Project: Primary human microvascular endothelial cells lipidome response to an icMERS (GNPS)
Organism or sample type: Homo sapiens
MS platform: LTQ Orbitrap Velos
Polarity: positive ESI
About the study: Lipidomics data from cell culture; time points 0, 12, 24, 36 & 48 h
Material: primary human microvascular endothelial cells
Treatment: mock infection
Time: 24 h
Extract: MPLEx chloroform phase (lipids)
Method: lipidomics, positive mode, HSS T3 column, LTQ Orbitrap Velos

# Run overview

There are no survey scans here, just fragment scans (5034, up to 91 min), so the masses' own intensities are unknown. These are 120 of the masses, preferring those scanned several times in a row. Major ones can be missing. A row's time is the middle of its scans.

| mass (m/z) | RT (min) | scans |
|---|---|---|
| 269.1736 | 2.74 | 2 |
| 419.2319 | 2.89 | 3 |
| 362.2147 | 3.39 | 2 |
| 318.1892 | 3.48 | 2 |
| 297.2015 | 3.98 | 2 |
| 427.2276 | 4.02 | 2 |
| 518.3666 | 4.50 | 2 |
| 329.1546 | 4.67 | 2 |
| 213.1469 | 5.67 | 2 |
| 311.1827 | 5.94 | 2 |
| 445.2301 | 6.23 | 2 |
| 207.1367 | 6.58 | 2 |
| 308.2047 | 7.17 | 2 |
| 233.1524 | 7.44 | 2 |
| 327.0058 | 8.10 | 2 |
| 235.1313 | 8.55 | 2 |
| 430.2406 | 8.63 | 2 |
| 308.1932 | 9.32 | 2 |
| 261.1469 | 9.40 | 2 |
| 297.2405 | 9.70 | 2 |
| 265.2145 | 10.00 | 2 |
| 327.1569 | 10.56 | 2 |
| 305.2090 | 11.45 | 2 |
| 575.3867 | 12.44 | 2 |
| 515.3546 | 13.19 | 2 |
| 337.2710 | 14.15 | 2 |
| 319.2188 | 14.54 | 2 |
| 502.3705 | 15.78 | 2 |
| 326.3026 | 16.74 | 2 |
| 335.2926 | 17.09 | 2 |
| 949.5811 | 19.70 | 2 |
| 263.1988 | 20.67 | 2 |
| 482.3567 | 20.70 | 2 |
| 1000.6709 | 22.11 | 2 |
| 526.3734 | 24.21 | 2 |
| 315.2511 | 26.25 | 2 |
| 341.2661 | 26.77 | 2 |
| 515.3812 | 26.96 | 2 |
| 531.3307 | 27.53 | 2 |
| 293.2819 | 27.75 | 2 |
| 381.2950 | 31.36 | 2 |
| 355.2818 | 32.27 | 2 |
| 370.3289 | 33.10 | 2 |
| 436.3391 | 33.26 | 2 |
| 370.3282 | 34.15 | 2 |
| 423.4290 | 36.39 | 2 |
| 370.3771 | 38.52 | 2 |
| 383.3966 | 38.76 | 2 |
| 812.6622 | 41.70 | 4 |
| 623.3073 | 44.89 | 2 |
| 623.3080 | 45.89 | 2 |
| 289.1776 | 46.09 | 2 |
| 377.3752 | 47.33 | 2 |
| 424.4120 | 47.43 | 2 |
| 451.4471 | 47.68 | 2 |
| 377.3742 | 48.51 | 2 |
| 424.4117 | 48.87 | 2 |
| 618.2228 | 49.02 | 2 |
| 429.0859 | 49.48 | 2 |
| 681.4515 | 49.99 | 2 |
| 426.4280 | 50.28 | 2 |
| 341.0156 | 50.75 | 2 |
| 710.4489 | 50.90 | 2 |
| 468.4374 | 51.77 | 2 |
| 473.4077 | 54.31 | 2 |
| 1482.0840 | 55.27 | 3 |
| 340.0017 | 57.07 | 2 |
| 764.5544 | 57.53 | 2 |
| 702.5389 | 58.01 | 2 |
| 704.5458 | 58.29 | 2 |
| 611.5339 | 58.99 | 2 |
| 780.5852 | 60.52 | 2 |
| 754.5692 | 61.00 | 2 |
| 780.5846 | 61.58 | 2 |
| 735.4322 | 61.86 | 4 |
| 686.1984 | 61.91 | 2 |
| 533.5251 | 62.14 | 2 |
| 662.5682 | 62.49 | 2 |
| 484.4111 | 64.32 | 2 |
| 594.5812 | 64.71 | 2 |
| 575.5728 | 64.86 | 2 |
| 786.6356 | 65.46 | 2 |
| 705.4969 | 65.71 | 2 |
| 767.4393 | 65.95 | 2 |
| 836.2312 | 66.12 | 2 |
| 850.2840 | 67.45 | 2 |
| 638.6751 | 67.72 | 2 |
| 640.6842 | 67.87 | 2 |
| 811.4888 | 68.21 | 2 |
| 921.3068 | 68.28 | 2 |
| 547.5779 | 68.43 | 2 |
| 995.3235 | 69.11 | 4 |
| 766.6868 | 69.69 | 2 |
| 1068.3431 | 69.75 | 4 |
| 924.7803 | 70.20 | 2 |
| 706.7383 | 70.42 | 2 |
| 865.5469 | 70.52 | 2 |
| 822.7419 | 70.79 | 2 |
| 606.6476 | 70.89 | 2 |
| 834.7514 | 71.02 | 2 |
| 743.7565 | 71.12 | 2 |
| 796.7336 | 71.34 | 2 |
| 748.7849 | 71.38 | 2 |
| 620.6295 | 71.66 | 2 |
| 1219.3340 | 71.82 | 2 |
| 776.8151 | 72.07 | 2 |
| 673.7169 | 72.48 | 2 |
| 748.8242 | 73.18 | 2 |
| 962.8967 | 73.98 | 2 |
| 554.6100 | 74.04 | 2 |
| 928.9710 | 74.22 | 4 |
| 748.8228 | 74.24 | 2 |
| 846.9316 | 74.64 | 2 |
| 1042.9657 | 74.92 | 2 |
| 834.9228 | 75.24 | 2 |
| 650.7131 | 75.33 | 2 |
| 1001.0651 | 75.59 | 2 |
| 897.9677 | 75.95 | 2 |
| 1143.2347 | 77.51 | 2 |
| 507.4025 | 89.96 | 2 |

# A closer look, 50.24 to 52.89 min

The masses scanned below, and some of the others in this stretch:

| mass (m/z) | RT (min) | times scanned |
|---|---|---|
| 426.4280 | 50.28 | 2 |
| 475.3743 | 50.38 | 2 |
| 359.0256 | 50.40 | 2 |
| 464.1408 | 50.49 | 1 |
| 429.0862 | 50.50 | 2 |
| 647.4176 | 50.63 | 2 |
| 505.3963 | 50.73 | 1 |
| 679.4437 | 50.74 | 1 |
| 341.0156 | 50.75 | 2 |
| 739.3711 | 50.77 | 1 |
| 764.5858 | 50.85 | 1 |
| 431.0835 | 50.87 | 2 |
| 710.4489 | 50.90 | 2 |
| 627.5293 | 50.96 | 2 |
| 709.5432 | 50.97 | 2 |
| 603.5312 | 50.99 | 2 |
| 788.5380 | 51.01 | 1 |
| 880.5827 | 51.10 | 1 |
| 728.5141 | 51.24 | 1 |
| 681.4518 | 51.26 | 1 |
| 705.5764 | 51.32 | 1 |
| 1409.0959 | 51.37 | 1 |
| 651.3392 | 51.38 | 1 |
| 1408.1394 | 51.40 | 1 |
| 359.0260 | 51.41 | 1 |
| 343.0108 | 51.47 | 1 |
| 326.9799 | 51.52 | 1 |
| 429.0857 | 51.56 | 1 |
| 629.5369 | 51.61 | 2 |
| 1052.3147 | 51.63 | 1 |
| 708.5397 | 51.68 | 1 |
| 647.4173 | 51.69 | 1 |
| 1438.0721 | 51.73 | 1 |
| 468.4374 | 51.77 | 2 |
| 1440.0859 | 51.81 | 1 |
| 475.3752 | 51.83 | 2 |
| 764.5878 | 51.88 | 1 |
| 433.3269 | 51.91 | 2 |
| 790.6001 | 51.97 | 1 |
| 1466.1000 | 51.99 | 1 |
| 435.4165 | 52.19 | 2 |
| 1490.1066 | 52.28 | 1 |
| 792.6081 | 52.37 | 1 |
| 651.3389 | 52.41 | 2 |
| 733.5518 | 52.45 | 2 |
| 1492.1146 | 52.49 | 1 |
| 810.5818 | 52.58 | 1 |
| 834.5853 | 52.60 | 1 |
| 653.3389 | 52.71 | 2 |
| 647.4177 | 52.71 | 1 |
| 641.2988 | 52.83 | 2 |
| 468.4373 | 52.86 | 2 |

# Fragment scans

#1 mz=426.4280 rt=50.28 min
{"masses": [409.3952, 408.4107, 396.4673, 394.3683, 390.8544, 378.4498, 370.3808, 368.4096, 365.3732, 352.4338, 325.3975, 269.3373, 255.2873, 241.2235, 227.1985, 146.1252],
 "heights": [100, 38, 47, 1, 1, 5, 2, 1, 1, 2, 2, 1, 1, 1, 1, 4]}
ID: Composition C27H56NO2+; not identified further. A better scan would help confirm this.

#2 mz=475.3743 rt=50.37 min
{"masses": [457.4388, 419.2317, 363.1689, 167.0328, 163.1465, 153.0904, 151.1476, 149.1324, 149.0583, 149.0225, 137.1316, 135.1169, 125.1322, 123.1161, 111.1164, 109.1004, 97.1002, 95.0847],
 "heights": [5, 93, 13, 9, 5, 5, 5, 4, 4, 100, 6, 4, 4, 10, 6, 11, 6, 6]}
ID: Ion C30H51O4+, likely [M+H]+ of C30H50O4; structure open.
Peak assignments: 95.0847 C7H11+ | 97.1002 C7H13+ | 109.1004 C8H13+ | 111.1164 C8H15+ | 123.1161 C9H15+ | 125.1322 C9H17+ | 137.1316 C10H17+ | 149.0225 C8H5O3+ | 149.0583 C9H9O2+ | 149.1324 C11H17+ | 151.1476 C11H19+ | 153.0904 C9H13O2+ | 163.1465 C12H19+ | 167.0328 C8H7O4+
Ranked candidates for C30H50O4 [M+H]+: Diundecyl phthalate, CCCCCCCCCCCOC(=O)c1ccccc1C(=O)OCCCCCCCCCCC 0.08 | 2-docosoxycarbonylbenzoic acid, CCCCCCCCCCCCCCCCCCCCCCOC(=O)c1ccccc1C(=O)O 0.06 | not listed 0.86

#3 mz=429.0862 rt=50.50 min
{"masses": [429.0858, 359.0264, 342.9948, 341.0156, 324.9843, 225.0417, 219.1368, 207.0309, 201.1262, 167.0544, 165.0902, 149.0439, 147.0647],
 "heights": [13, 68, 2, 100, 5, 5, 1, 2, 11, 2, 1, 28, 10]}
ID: Likely siloxane background ion.

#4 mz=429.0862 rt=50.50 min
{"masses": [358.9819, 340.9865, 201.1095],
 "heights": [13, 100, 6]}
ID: Likely siloxane background ion. A better scan would help confirm this.

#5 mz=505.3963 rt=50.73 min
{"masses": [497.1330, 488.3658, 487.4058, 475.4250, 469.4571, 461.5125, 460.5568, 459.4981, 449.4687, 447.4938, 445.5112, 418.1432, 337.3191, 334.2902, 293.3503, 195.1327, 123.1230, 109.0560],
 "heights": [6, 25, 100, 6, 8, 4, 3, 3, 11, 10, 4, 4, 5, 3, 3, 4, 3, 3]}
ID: Ion formula probably C30H53N2O4+.

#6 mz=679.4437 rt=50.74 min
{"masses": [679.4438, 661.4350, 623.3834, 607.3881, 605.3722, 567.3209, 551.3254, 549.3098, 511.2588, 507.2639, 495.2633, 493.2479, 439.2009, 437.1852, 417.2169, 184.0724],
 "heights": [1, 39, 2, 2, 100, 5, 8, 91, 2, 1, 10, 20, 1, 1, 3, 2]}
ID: Mass differences fit H2O to 661.4350. Candidate ion formulas, none certain: C42H64O5P+, score 0.51; C32H63N4O11+, score 0.23. The first would be C42H63O5P as [M+H]+. Under C42H64O5P+: fragments: 661.4350 C42H62O4P+, 605.3722 C38H54O4P+, 567.3209 C34H48O5P+, 551.3254 C34H48O4P+, 549.3098 C34H46O4P+, 495.2633 C30H40O4P+, 493.2479 C30H38O4P+.

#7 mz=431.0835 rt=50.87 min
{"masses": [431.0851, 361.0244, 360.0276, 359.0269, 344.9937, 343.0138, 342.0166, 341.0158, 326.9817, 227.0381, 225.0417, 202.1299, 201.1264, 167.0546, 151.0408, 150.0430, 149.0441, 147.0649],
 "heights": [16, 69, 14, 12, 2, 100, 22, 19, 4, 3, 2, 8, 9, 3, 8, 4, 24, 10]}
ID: Likely metal adduct ion.

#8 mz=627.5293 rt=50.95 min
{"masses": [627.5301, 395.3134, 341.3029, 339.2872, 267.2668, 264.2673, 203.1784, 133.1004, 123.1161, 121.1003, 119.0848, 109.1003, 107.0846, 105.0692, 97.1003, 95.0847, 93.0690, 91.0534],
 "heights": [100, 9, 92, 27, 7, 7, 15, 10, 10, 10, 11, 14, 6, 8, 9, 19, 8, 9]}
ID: Ion formula probably C41H71O4+. Likely class: Glycerolipids.
Peak assignments: 91.0534 C7H7+ | 93.0690 C7H9+ | 95.0847 C7H11+ | 97.1003 C7H13+ | 105.0692 C8H9+ | 107.0846 C8H11+ | 109.1003 C8H13+ | 119.0848 C9H11+ | 121.1003 C9H13+ | 123.1161 C9H15+ | 133.1004 C10H13+ | 203.1784 C15H23+ | 267.2668 C18H35O+ | 339.2872 C21H39O3+ | 341.3029 C21H41O3+ | 395.3134 C24H43O4+ | 627.5301 C41H71O4+ (precursor)

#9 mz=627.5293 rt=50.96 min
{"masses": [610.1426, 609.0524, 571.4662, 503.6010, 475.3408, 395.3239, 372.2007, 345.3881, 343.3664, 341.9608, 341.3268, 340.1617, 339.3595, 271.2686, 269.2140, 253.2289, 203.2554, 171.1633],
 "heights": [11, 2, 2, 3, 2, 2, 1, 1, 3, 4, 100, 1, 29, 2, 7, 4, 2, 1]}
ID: Ion formula probably C41H71O4+. A better scan would help confirm this. Much of the strong signal is not assigned to this ion.

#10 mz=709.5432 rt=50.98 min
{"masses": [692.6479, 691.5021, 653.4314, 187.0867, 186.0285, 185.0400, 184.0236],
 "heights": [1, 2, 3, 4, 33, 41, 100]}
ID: Candidate ion formulas, none certain: C37H78N2O8P+, score 0.54. The first would be C37H77N2O8P as [M+H]+.

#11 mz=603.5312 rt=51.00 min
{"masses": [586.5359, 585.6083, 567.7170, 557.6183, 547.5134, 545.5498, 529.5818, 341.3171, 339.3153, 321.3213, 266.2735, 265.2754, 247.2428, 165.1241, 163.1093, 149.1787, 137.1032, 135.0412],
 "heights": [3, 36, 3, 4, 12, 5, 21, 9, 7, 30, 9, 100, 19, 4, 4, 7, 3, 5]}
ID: Ion formula probably C39H71O4+.

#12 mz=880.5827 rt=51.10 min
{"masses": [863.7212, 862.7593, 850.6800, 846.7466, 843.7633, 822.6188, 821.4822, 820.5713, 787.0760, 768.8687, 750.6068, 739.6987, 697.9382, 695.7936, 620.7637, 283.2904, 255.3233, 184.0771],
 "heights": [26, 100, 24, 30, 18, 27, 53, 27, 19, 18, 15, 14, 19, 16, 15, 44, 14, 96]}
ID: Ion formula probably C45H87NO13P+. A better scan would help confirm this. Much of the strong signal is not assigned to this ion.

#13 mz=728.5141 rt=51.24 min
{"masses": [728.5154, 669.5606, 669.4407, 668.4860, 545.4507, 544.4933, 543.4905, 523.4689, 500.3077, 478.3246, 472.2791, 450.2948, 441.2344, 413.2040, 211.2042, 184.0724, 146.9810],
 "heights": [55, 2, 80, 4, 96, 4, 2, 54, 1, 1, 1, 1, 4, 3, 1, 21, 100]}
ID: Ion C38H76NNaO8P+, likely [M+Na]+ of C38H76NO8P; structure open.
Peak assignments: 146.9810 C2H5NaO4P+ | 523.4689 C33H63O4+ | 545.4507 C33H62NaO4+ | 669.4407 C35H67NaO8P+ | 728.5154 C38H76NNaO8P+ (precursor)

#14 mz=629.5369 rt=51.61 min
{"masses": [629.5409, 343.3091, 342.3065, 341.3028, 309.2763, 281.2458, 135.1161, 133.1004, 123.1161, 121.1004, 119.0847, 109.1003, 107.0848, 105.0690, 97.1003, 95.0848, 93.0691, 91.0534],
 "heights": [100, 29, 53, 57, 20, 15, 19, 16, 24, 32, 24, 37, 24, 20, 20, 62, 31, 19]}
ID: Low-mass fragments fit 135.1161 C10H15+, 133.1004 C10H13+, 123.1161 C9H15+, 121.1004 C9H13+, 119.0847 C9H11+, 109.1003 C8H13+, 107.0848 C8H11+, 105.0690 C8H9+, 97.1003 C7H13+, 95.0848 C7H11+, 93.0691 C7H9+, 91.0534 C7H7+.

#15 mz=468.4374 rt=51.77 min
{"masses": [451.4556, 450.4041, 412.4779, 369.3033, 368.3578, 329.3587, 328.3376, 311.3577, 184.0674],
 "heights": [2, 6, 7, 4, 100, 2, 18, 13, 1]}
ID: Composition C29H58NO3+; not identified further. A better scan would help confirm this. Much of the strong signal is not assigned to this ion.

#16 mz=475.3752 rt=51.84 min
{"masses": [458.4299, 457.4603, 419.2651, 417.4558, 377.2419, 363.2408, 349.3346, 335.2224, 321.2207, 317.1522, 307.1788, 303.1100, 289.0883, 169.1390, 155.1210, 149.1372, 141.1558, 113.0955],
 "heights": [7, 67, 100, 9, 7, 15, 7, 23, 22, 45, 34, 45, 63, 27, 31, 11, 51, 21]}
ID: Ion formula probably C30H51O4+. A better scan would help confirm this. Much of the strong signal is not assigned to this ion.

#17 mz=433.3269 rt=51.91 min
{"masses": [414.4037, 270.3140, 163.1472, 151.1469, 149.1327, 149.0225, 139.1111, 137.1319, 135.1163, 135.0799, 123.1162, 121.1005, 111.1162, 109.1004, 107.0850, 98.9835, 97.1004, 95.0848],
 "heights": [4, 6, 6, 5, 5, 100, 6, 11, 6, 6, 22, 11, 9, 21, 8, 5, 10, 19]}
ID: Ion C27H45O4+, likely [M+H]+ of C27H44O4; structure open.
Peak assignments: 95.0848 C7H11+ | 97.1004 C7H13+ | 107.0850 C8H11+ | 109.1004 C8H13+ | 111.1162 C8H15+ | 121.1005 C9H13+ | 123.1162 C9H15+ | 135.0799 C9H11O+ | 135.1163 C10H15+ | 137.1319 C10H17+ | 139.1111 C9H15O+ | 149.0225 C8H5O3+ | 151.1469 C11H19+ | 163.1472 C12H19+

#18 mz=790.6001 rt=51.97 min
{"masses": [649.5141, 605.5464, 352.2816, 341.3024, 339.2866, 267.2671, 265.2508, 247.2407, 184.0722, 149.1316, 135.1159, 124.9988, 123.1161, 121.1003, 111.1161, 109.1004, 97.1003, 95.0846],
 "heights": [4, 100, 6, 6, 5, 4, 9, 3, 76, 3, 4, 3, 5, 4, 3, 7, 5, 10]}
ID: Low-mass fragments fit 109.1004 C8H13+, 95.0846 C7H11+.

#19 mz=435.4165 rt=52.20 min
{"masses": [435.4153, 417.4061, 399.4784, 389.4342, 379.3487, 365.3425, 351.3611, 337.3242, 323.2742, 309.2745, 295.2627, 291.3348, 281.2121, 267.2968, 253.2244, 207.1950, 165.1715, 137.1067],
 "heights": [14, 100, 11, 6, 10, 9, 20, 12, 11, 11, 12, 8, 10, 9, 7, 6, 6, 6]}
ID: A weak lead: FA 29:2, C29H54O2, [M+H]+.
Peak assignments: 295.2627 C19H35O2+ | 351.3611 C24H47O+ | 417.4061 C29H53O+ | 435.4153 C29H55O2+ (precursor)

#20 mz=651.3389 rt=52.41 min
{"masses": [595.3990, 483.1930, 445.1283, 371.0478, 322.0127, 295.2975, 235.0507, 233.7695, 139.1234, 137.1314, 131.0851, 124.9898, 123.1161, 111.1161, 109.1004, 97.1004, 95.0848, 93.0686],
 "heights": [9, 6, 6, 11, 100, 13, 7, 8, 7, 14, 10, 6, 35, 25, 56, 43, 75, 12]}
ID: Low-mass fragments fit 137.1314 C10H17+, 131.0851 C10H11+, 123.1161 C9H15+, 111.1161 C8H15+, 109.1004 C8H13+, 97.1004 C7H13+, 95.0848 C7H11+, 93.0686 C7H9+.

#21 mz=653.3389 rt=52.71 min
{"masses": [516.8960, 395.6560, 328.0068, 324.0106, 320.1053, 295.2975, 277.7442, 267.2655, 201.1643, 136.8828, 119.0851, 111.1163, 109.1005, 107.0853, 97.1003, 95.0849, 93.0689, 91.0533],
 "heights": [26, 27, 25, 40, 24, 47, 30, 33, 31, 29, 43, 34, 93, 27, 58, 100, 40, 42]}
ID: Low-mass fragments fit 119.0851 C9H11+, 111.1163 C8H15+, 109.1005 C8H13+, 107.0853 C8H11+, 97.1003 C7H13+, 95.0849 C7H11+, 93.0689 C7H9+, 91.0533 C7H7+. Candidate ion formulas, none certain: C36H49N2O9+, score 0.19.

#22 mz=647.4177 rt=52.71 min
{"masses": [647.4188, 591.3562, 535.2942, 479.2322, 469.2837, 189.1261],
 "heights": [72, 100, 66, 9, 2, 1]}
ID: Mass differences fit C4H8 to 591.3562. Candidate ion formulas, none certain: C30H63O14+, score 0.68. The first would be C30H62O14 as [M+H]+. Under C30H63O14+: assigned ions: 591.3562 C26H55O14+, 535.2942 C22H47O14+, 479.2322 C18H39O14+.

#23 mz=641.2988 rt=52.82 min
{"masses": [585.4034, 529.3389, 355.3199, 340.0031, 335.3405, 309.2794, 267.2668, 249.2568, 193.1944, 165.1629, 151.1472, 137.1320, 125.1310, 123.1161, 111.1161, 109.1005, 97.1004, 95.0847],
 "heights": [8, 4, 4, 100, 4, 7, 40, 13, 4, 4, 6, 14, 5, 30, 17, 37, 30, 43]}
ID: Low-mass fragments fit 151.1472 C11H19+, 137.1320 C10H17+, 123.1161 C9H15+, 111.1161 C8H15+, 109.1005 C8H13+, 97.1004 C7H13+, 95.0847 C7H11+.

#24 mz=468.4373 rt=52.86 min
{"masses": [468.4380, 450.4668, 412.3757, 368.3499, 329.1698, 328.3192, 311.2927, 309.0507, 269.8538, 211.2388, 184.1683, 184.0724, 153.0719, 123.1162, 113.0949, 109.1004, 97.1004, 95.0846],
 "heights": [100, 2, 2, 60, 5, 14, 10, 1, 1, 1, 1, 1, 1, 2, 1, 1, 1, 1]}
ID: Likely CCCCCCCCCCCCCCCCCC(=O)OCCN1C(C)(C)CC(O)CC1(C)C or a close isomer (C29H57NO3, [M+H]+).
Peak assignments: 311.2927 C20H39O2+ | 328.3192 C20H42NO2+ | 368.3499 C23H46NO2+ | 468.4380 C29H58NO3+ (precursor)

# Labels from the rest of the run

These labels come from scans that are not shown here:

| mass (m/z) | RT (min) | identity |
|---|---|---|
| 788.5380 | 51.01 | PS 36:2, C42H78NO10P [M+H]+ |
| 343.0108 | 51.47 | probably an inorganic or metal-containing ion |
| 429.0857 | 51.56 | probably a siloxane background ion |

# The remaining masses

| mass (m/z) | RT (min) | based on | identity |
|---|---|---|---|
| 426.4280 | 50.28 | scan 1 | probably C27H56NO2+ |
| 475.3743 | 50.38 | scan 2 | probably C30H50O4 [M+H]+ |
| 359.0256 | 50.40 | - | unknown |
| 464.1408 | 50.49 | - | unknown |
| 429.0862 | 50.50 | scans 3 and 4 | probably a siloxane background ion |
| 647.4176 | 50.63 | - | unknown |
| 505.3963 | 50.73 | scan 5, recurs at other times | tentatively C30H53N2O4+ (perhaps background, or a peak's tail) |
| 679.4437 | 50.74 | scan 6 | unknown |
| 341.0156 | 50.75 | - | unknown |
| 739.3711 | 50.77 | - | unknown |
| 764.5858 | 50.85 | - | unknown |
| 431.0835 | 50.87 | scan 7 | probably a metal adduct ion |
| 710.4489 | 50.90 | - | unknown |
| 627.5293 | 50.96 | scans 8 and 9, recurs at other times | tentatively C41H71O4+ (perhaps background, or a peak's tail) |
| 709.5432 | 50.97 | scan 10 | unknown |
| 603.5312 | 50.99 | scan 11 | tentatively C39H71O4+ |
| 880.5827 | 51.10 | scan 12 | tentatively C45H87NO13P+ (the spectrum may be mixed) |
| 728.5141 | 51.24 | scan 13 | probably C38H76NO8P [M+Na]+ |
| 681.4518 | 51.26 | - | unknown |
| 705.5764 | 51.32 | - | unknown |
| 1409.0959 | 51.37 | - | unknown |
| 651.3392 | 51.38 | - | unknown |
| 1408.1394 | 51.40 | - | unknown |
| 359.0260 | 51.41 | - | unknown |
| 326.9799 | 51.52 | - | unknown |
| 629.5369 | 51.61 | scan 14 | unknown |
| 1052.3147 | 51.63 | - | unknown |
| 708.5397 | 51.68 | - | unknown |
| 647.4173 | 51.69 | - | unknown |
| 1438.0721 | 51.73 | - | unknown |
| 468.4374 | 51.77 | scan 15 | probably C29H58NO3+ (the spectrum may be mixed) |
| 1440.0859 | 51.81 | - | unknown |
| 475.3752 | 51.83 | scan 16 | tentatively C30H51O4+ (the spectrum may be mixed) |
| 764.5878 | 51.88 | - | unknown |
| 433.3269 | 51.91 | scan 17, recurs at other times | probably C27H44O4 [M+H]+ (perhaps background, or a peak's tail) |
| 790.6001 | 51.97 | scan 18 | unknown |
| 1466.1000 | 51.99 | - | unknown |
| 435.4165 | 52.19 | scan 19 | tentatively FA 29:2, C29H54O2 [M+H]+ |
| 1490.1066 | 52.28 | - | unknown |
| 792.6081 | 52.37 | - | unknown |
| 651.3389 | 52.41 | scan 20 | unknown |
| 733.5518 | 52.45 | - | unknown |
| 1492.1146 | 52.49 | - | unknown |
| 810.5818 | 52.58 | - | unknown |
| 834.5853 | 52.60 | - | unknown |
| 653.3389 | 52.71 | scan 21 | unknown |
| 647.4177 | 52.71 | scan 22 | unknown |
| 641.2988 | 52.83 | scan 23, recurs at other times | unknown (perhaps background, or a peak's tail) |
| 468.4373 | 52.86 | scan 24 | likely CCCCCCCCCCCCCCCCCC(=O)OCCN1C(C)(C)CC(O)CC1(C)C or an isomer, C29H57NO3 [M+H]+, usually a lab contaminant |